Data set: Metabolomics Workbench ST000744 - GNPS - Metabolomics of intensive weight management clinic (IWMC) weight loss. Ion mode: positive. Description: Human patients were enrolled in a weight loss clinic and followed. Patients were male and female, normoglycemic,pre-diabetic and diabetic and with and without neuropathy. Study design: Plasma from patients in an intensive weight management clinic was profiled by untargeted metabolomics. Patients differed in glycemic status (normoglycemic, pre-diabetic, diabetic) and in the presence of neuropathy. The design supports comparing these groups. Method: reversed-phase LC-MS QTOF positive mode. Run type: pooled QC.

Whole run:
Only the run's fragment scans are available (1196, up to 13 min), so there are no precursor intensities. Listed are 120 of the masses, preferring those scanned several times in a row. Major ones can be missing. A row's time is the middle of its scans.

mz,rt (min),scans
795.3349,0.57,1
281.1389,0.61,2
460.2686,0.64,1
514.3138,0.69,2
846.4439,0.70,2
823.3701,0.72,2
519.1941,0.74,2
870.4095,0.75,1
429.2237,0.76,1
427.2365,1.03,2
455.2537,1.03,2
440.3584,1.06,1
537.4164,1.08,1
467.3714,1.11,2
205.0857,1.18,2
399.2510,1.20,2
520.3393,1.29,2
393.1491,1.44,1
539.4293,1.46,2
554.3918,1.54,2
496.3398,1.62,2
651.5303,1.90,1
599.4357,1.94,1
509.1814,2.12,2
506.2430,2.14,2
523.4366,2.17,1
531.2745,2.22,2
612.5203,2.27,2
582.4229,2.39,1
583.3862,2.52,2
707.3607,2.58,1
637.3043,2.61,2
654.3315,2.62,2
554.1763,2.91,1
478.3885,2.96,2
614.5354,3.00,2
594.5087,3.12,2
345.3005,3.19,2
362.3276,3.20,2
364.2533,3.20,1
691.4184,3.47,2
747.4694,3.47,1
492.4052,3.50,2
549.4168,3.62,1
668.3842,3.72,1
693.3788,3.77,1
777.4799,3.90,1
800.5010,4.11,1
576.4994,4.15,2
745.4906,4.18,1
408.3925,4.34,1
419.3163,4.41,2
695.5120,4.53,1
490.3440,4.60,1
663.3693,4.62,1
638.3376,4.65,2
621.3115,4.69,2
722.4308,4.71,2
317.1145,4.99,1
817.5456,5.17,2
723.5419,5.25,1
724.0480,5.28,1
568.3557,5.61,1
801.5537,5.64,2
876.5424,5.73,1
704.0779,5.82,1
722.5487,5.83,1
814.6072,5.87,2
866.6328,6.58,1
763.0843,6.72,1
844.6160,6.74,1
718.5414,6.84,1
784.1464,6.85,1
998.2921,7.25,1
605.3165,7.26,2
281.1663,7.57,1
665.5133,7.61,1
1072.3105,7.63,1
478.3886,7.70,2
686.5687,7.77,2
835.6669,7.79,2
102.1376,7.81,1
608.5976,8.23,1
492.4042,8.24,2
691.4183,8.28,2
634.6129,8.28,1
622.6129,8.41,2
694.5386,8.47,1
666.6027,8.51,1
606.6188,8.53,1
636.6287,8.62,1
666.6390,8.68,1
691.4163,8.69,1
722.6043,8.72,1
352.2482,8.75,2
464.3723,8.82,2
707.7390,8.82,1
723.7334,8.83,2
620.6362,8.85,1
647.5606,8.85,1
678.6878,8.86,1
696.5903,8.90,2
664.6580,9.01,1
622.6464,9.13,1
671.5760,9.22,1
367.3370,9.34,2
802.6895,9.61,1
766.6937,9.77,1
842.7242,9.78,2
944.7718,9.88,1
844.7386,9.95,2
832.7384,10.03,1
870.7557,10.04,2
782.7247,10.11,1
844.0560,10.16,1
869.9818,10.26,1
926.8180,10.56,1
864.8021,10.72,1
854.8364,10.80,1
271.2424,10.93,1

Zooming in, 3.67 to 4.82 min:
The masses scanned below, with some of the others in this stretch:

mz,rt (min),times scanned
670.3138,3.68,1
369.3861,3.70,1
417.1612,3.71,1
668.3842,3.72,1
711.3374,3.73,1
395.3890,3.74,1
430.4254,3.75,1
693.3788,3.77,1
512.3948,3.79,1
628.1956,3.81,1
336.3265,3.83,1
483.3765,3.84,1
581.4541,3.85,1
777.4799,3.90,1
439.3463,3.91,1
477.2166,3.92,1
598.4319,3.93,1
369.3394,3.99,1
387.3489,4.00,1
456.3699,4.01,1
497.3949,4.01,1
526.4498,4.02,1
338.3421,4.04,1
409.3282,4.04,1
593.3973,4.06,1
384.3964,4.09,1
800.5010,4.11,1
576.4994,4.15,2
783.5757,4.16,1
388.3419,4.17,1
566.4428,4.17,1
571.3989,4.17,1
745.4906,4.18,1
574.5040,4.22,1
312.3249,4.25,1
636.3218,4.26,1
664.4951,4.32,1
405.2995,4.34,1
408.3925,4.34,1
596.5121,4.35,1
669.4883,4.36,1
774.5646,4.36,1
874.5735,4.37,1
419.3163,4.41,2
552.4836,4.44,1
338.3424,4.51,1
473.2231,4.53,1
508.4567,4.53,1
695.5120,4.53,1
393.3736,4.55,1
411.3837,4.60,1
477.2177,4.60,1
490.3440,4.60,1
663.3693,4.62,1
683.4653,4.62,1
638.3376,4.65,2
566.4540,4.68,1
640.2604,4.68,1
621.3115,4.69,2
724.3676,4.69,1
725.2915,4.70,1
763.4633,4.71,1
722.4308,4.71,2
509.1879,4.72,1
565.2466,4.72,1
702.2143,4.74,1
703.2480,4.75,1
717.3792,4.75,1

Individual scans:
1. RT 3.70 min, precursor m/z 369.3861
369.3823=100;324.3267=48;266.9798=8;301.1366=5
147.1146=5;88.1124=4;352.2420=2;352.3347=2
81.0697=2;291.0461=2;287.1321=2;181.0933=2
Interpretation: Losses from the precursor: C2H7N to 324.3267. Low-mass fragments fit 88.1124 C5H14N+.

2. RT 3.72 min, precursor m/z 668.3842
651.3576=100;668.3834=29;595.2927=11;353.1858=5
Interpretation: Losses from the precursor: NH3 to 651.3576. Ranked ion formulas (unconfirmed): C44H50N3O3+ 0.16.

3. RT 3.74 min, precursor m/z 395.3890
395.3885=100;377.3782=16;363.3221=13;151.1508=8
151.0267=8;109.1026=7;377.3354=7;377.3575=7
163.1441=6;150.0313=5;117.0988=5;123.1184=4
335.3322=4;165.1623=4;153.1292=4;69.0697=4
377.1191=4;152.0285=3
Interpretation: A weak lead: FA 26:1, C26H50O2, [M+H]+.

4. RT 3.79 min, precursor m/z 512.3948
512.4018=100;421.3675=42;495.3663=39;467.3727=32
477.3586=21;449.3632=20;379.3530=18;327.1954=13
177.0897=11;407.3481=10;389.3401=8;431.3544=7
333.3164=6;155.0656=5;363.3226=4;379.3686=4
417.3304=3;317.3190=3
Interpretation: Losses from the precursor: NH3 to 495.3663, H2O + NH3 to 477.3586, CH3NO to 467.3727.

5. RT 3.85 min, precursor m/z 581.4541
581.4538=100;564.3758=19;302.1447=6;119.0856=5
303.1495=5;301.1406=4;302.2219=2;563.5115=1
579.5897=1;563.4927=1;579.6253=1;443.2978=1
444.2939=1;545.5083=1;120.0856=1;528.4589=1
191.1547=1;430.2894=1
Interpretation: Best ion formula, uncertain: C36H62NaO4+. This ion alone may not settle the call.

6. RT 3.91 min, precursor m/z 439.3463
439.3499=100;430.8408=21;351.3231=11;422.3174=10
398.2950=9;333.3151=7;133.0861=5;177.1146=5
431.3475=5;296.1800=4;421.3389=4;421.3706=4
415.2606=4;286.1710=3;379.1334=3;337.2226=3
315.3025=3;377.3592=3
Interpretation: Losses from the precursor: NH3 to 422.3174. Low-mass fragments fit 133.0861 C6H13O3+.

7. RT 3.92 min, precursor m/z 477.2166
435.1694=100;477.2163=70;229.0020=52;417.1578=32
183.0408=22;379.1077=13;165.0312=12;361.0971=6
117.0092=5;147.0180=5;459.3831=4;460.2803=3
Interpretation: Best ion formula, uncertain: C22H39O7P2+. Estimated probability 0.74.
Peaks:
477.2163 = C22H39O7P2+ (precursor)
435.1694 = C19H33O7P2+ loss of C3H6
417.1578 = C19H31O6P2+ loss of C3H8O
379.1077 = C15H25O7P2+ loss of C7H14
361.0971 = C15H23O6P2+ loss of C7H16O
229.0020 = C5H11O6P2+
165.0312 = C5H10O4P+

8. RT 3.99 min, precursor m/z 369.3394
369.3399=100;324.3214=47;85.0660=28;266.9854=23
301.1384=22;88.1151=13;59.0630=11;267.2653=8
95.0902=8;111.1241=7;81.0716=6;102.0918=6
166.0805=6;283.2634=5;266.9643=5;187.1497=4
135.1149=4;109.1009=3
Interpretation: Low-mass fragments fit 109.1009 C8H13+, 102.0918 C5H12NO+.

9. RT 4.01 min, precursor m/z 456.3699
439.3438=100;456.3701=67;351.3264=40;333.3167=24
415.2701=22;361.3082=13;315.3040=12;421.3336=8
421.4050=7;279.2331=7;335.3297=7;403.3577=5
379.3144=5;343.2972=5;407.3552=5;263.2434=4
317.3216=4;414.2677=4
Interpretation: C26H50NO5+; most likely C26H46O5 as [M+NH4]+. No structure assigned. Estimated probability 0.88.
Peaks:
456.3701 = C26H50NO5+ (precursor)
439.3438 = C26H47O5+ loss of NH3
421.3336 = C26H45O4+ loss of H2O + NH3
361.3082 = C24H41O2+
351.3264 = C23H43O2+ loss of C3H7NO3
343.2972 = C24H39O+
335.3297 = C23H43O+ loss of C3H7NO4
333.3167 = C23H41O+ loss of C3H9NO4
315.3040 = C23H39+
279.2331 = C18H31O2+ loss of C8H19NO3
Possible structures for C26H46O5 [M+NH4]+ (probability):
CCCCCCCCCCCCCCCCCC=C1CC(CO)(COC(C)=O)OC1=O (0.23)
none of these (0.77)

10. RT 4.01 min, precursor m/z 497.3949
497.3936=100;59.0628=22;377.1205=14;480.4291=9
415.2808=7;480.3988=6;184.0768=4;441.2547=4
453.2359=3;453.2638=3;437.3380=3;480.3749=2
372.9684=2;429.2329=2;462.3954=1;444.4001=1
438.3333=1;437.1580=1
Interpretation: The ion is C28H53N2O5+. This ion alone may not settle the call.

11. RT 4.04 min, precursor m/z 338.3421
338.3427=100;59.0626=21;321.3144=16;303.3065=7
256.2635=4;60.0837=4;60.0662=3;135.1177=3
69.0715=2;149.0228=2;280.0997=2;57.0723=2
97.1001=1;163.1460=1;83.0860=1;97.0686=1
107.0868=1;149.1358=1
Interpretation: The ion is C22H44NO+.

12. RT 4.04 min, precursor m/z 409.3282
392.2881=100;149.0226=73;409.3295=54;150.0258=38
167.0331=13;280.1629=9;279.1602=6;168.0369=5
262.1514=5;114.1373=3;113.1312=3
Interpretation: The ion is C23H46NaO4+. This ion alone may not settle the call.

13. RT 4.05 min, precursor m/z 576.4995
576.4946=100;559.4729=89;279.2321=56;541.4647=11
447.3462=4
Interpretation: C36H66NO4+; most likely C36H62O4 as [M+NH4]+. No structure assigned. Estimated probability 0.98.
Peaks:
576.4946 = C36H66NO4+ (precursor)
559.4729 = C36H63O4+ loss of NH3
541.4647 = C36H61O3+ loss of H2O + NH3
279.2321 = C18H31O2+

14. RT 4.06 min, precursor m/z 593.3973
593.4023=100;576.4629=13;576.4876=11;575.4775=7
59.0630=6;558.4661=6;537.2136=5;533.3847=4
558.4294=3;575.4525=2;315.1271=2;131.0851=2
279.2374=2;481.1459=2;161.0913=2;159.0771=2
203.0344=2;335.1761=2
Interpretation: Low-mass fragments fit 161.0913 C6H13N2O3+, 131.0851 C10H11+.

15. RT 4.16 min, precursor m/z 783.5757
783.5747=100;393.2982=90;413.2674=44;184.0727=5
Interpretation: C46H80NaO8+; most likely C46H80O8 as [M+Na]+. No structure assigned. Estimated probability 0.83.

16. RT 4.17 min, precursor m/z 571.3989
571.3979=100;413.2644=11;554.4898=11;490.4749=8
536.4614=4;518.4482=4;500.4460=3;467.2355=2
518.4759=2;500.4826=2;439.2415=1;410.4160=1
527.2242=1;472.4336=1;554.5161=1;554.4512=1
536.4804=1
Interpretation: Best ion formula, uncertain: C33H56NaO6+. This ion alone may not settle the call.

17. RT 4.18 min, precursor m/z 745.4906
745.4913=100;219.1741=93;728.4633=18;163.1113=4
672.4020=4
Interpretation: [M+NH4]+ of C44H61N3O6; best candidate, uncertain: CC(C)(C)c1cc(Cn2c(=O)n(Cc3cc(C(C)(C)C)c(O)c(C(C)(C)C)c3)c(=O)n(Cc3cc(C(C)(C)C)c(O)c(C(C)(C)C)c3)c2=O)ccc1O. Estimated probability 0.67.
Peaks:
745.4913 = C44H65N4O6+ (precursor)
728.4633 = C44H62N3O6+ loss of NH3
219.1741 = C15H23O+
163.1113 = C11H15O+
Possible structures for C44H61N3O6 [M+NH4]+ (probability):
CC(C)(C)c1cc(Cn2c(=O)n(Cc3cc(C(C)(C)C)c(O)c(C(C)(C)C)c3)c(=O)n(Cc3cc(C(C)(C)C)c(O)c(C(C)(C)C)c3)c2=O)ccc1O (0.67)
none of these (0.33)

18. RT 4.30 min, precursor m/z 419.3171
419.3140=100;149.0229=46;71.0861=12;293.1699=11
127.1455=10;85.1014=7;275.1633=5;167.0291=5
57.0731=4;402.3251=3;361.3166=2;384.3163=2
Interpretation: Ranked ion formulas (unconfirmed): C26H43O4+ 0.54. Top candidate: [M+H]+ of C26H42O4. If C26H43O4+: assigned ions: 275.1633 C17H23O3+, 149.0229 C8H5O3+, 85.1014 C6H13+, 71.0861 C5H11+. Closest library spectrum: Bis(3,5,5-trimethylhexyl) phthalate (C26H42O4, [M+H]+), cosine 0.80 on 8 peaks; too weak to name it.

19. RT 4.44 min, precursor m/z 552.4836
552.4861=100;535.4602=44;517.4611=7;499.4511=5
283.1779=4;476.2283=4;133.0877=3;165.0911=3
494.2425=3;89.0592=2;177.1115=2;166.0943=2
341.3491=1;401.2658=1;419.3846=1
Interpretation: Best ion formula, uncertain: C30H66NO7+.

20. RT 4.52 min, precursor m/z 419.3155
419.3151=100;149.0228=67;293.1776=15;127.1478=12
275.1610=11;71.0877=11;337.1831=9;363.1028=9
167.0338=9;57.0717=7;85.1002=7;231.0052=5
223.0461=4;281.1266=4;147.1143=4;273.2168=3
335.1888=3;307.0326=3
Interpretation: C26H43O4+; most likely C26H42O4 as [M+H]+. No structure assigned. This scan alone may not settle the call. Estimated probability 0.80.
Peaks:
419.3151 = C26H43O4+ (precursor)
167.0338 = C8H7O4+
149.0228 = C8H5O3+
127.1478 = C9H19+
85.1002 = C6H13+
Possible structures for C26H42O4 [M+H]+ (probability):
Diisononyl phthalate, CC(C)CCCCCCOC(=O)c1ccccc1C(=O)OCCCCCCC(C)C (0.06)
Bis(3,5,5-trimethylhexyl) phthalate, CC(CCOC(=O)c1ccccc1C(=O)OCCC(C)CC(C)(C)C)CC(C)(C)C (0.04)
bis(4,6-dimethylheptyl) benzene-1,2-dicarboxylate, CC(C)CC(C)CCCOC(=O)c1ccccc1C(=O)OCCCC(C)CC(C)C (0.04)
bis(4,5-dimethylheptyl) benzene-1,2-dicarboxylate, CCC(C)C(C)CCCOC(=O)c1ccccc1C(=O)OCCCC(C)C(C)CC (0.03)
none of these (0.83)

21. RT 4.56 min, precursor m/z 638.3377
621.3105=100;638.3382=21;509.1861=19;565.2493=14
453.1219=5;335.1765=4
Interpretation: Best ion formula, uncertain: C33H54NO7P2+. Estimated probability 0.59.
Peaks:
638.3382 = C33H54NO7P2+ (precursor)
621.3105 = C33H51O7P2+ loss of NH3
565.2493 = C29H43O7P2+ loss of C4H11N
509.1861 = C25H35O7P2+ loss of C8H19N
453.1219 = C21H27O7P2+ loss of C12H27N
Possible structures for C33H50O7P2 [M+NH4]+ (probability):
CC(C)(C)c1ccc(OP2OCC3(CO2)COP(=O)(Oc2ccc(C(C)(C)C)cc2C(C)(C)C)OC3)c(C(C)(C)C)c1 (0.39)
none of these (0.61)

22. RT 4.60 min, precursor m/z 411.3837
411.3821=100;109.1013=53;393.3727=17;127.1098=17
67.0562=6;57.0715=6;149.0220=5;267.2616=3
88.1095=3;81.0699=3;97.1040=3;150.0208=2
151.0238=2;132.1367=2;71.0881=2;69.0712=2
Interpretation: The ion is C26H51O3+. This scan alone may not settle the call. Estimated probability 0.96.
Peaks:
411.3821 = C26H51O3+ (precursor)
393.3727 = C26H49O2+ loss of H2O
109.1013 = C8H13+
81.0699 = C6H9+

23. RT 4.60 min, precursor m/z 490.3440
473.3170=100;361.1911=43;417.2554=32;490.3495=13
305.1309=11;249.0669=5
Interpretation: Best ion formula, uncertain: C29H49NO3P+. Estimated probability 0.78.
Peaks:
490.3495 = C29H49NO3P+ (precursor)
473.3170 = C29H46O3P+ loss of NH3
417.2554 = C25H38O3P+ loss of C4H11N
361.1911 = C21H30O3P+ loss of C8H19N
305.1309 = C17H22O3P+ loss of C12H27N
249.0669 = C13H14O3P+

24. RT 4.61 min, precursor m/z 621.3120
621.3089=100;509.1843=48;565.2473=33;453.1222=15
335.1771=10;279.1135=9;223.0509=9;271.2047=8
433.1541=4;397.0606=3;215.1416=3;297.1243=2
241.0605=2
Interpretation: C33H51O7P2+; most likely C33H50O7P2 as [M+H]+. No structure assigned. Estimated probability 0.95.
Peaks:
621.3089 = C33H51O7P2+ (precursor)
565.2473 = C29H43O7P2+ loss of C4H8
509.1843 = C25H35O7P2+ loss of C8H16
453.1222 = C21H27O7P2+ loss of C12H24
433.1541 = C19H31O7P2+ loss of C14H20
397.0606 = C17H19O7P2+
271.2047 = C19H27O+
223.0509 = C11H12O3P+
215.1416 = C15H19O+

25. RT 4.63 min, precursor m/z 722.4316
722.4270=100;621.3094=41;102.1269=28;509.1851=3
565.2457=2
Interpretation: Low-mass fragments fit 102.1269 C6H16N+. Ranked ion formulas (unconfirmed): C35H64NO14+ 0.29.

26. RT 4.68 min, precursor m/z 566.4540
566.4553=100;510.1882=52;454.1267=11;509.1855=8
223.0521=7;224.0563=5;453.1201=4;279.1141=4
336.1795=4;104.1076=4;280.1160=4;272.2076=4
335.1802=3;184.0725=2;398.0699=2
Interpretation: Best ion formula, uncertain: C30H65NO6P+.

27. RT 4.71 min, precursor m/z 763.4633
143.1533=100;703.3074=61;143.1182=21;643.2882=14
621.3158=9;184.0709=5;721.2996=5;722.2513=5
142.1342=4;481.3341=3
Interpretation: Low-mass fragments fit 143.1533 C8H19N2+, 143.1182 C7H15N2O+.

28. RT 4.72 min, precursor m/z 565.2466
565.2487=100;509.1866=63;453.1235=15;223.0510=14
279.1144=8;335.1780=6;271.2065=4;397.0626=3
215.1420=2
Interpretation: Best ion formula, uncertain: C29H43O7P2+. Estimated probability 0.58.
Peaks:
565.2487 = C29H43O7P2+ (precursor)
509.1866 = C25H35O7P2+ loss of C4H8
453.1235 = C21H27O7P2+ loss of C8H16
279.1144 = C15H20O3P+
271.2065 = C19H27O+
223.0510 = C11H12O3P+

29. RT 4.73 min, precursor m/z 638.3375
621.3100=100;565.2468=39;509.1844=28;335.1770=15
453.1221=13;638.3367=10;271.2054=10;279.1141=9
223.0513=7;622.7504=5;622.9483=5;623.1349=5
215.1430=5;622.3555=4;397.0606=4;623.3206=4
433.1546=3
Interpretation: Comes out with scan 24, and the two masses fit one molecule, C33H50O7P2, as [M+H]+ there and [M+NH4]+ here. The ion is then C33H54NO7P2+.
Peaks:
638.3367 = C33H54NO7P2+ (precursor)
621.3100 = C33H51O7P2+ loss of NH3
565.2468 = C29H43O7P2+ loss of C4H11N
509.1844 = C25H35O7P2+ loss of C8H19N
453.1221 = C21H27O7P2+ loss of C12H27N
397.0606 = C17H19O7P2+
335.1770 = C19H28O3P+
279.1141 = C15H20O3P+
271.2054 = C19H27O+
223.0513 = C11H12O3P+
215.1430 = C15H19O+
Possible structures for C33H50O7P2 [M+NH4]+ (probability):
CC(C)(C)c1ccc(OP2OCC3(CO2)COP(=O)(Oc2ccc(C(C)(C)C)cc2C(C)(C)C)OC3)c(C(C)(C)C)c1 (0.39)
none of these (0.61)

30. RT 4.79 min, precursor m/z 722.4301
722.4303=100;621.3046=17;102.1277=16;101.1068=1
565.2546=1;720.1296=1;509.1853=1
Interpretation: Low-mass fragments fit 102.1277 C6H16N+, 101.1068 C5H13N2+.

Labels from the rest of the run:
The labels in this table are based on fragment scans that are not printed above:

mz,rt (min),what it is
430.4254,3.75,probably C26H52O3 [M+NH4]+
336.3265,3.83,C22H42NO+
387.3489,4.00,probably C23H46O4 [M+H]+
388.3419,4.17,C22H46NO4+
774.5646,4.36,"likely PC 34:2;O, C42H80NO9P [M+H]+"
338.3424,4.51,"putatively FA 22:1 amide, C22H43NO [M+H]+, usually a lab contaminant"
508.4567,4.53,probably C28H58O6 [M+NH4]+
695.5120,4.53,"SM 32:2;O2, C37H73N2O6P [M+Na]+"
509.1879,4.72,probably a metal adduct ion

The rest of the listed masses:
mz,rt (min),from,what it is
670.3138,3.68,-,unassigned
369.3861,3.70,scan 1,unassigned
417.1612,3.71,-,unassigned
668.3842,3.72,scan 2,unassigned
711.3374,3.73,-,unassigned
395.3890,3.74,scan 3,"tentatively FA 26:1, C26H50O2 [M+H]+"
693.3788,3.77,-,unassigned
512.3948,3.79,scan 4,unassigned
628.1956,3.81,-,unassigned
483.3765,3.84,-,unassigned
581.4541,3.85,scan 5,tentatively C36H62NaO4+
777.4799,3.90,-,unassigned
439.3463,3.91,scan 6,unassigned
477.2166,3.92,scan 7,tentatively C22H39O7P2+
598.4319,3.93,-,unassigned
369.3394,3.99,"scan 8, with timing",probably [M+H-H2O]+ of the molecule that gives 387.3489 (C23H46O4)
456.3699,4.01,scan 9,probably C26H46O5 [M+NH4]+
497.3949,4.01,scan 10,probably C28H53N2O5+
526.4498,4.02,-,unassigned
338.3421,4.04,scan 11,probably C22H44NO+
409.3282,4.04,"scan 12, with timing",probably [M+Na]+ of the molecule that gives 387.3489 (C23H46O4)
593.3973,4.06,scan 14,unassigned
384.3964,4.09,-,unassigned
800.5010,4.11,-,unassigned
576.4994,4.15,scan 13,probably C36H62O4 [M+NH4]+
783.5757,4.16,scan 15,probably C46H80O8 [M+Na]+
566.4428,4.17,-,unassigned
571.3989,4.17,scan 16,tentatively C33H56NaO6+
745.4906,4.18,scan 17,"tentatively CC(C)(C)c1cc(Cn2c(=O)n(Cc3cc(C(C)(C)C)c(O)c(C(C)(C)C)c3)c(=O)n(Cc3cc(C(C)(C)C)c(O)c(C(C)(C)C)c3)c2=O)ccc1O, C44H61N3O6 [M+NH4]+, usually a lab contaminant"
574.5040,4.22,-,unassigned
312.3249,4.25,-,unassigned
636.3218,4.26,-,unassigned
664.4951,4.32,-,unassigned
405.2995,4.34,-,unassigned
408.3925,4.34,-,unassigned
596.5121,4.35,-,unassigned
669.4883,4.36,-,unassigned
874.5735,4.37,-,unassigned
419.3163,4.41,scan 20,probably C26H42O4 [M+H]+
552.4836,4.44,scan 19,tentatively C30H66NO7+
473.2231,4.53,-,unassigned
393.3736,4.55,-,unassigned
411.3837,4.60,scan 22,probably C26H51O3+
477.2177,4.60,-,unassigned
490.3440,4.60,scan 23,tentatively C29H49NO3P+
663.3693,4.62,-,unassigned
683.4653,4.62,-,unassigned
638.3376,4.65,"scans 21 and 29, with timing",probably [M+NH4]+ of the molecule that gives 621.3115 (C33H50O7P2)
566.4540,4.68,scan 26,tentatively C30H65NO6P+
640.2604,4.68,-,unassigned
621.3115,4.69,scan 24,probably C33H50O7P2 [M+H]+
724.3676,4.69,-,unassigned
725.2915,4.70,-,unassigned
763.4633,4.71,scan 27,unassigned
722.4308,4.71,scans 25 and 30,unassigned
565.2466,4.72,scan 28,tentatively C29H43O7P2+
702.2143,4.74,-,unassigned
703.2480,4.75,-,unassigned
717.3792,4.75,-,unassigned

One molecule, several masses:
- At 4.00 min, 3 masses probably come from one molecule, C23H46O4: 387.3489 [M+H]+, 409.3282 [M+Na]+ and 369.3394 [M+H-H2O]+.
- At 4.69 min, 2 masses probably come from one molecule, C33H50O7P2: 621.3115 [M+H]+ and 638.3376 [M+NH4]+.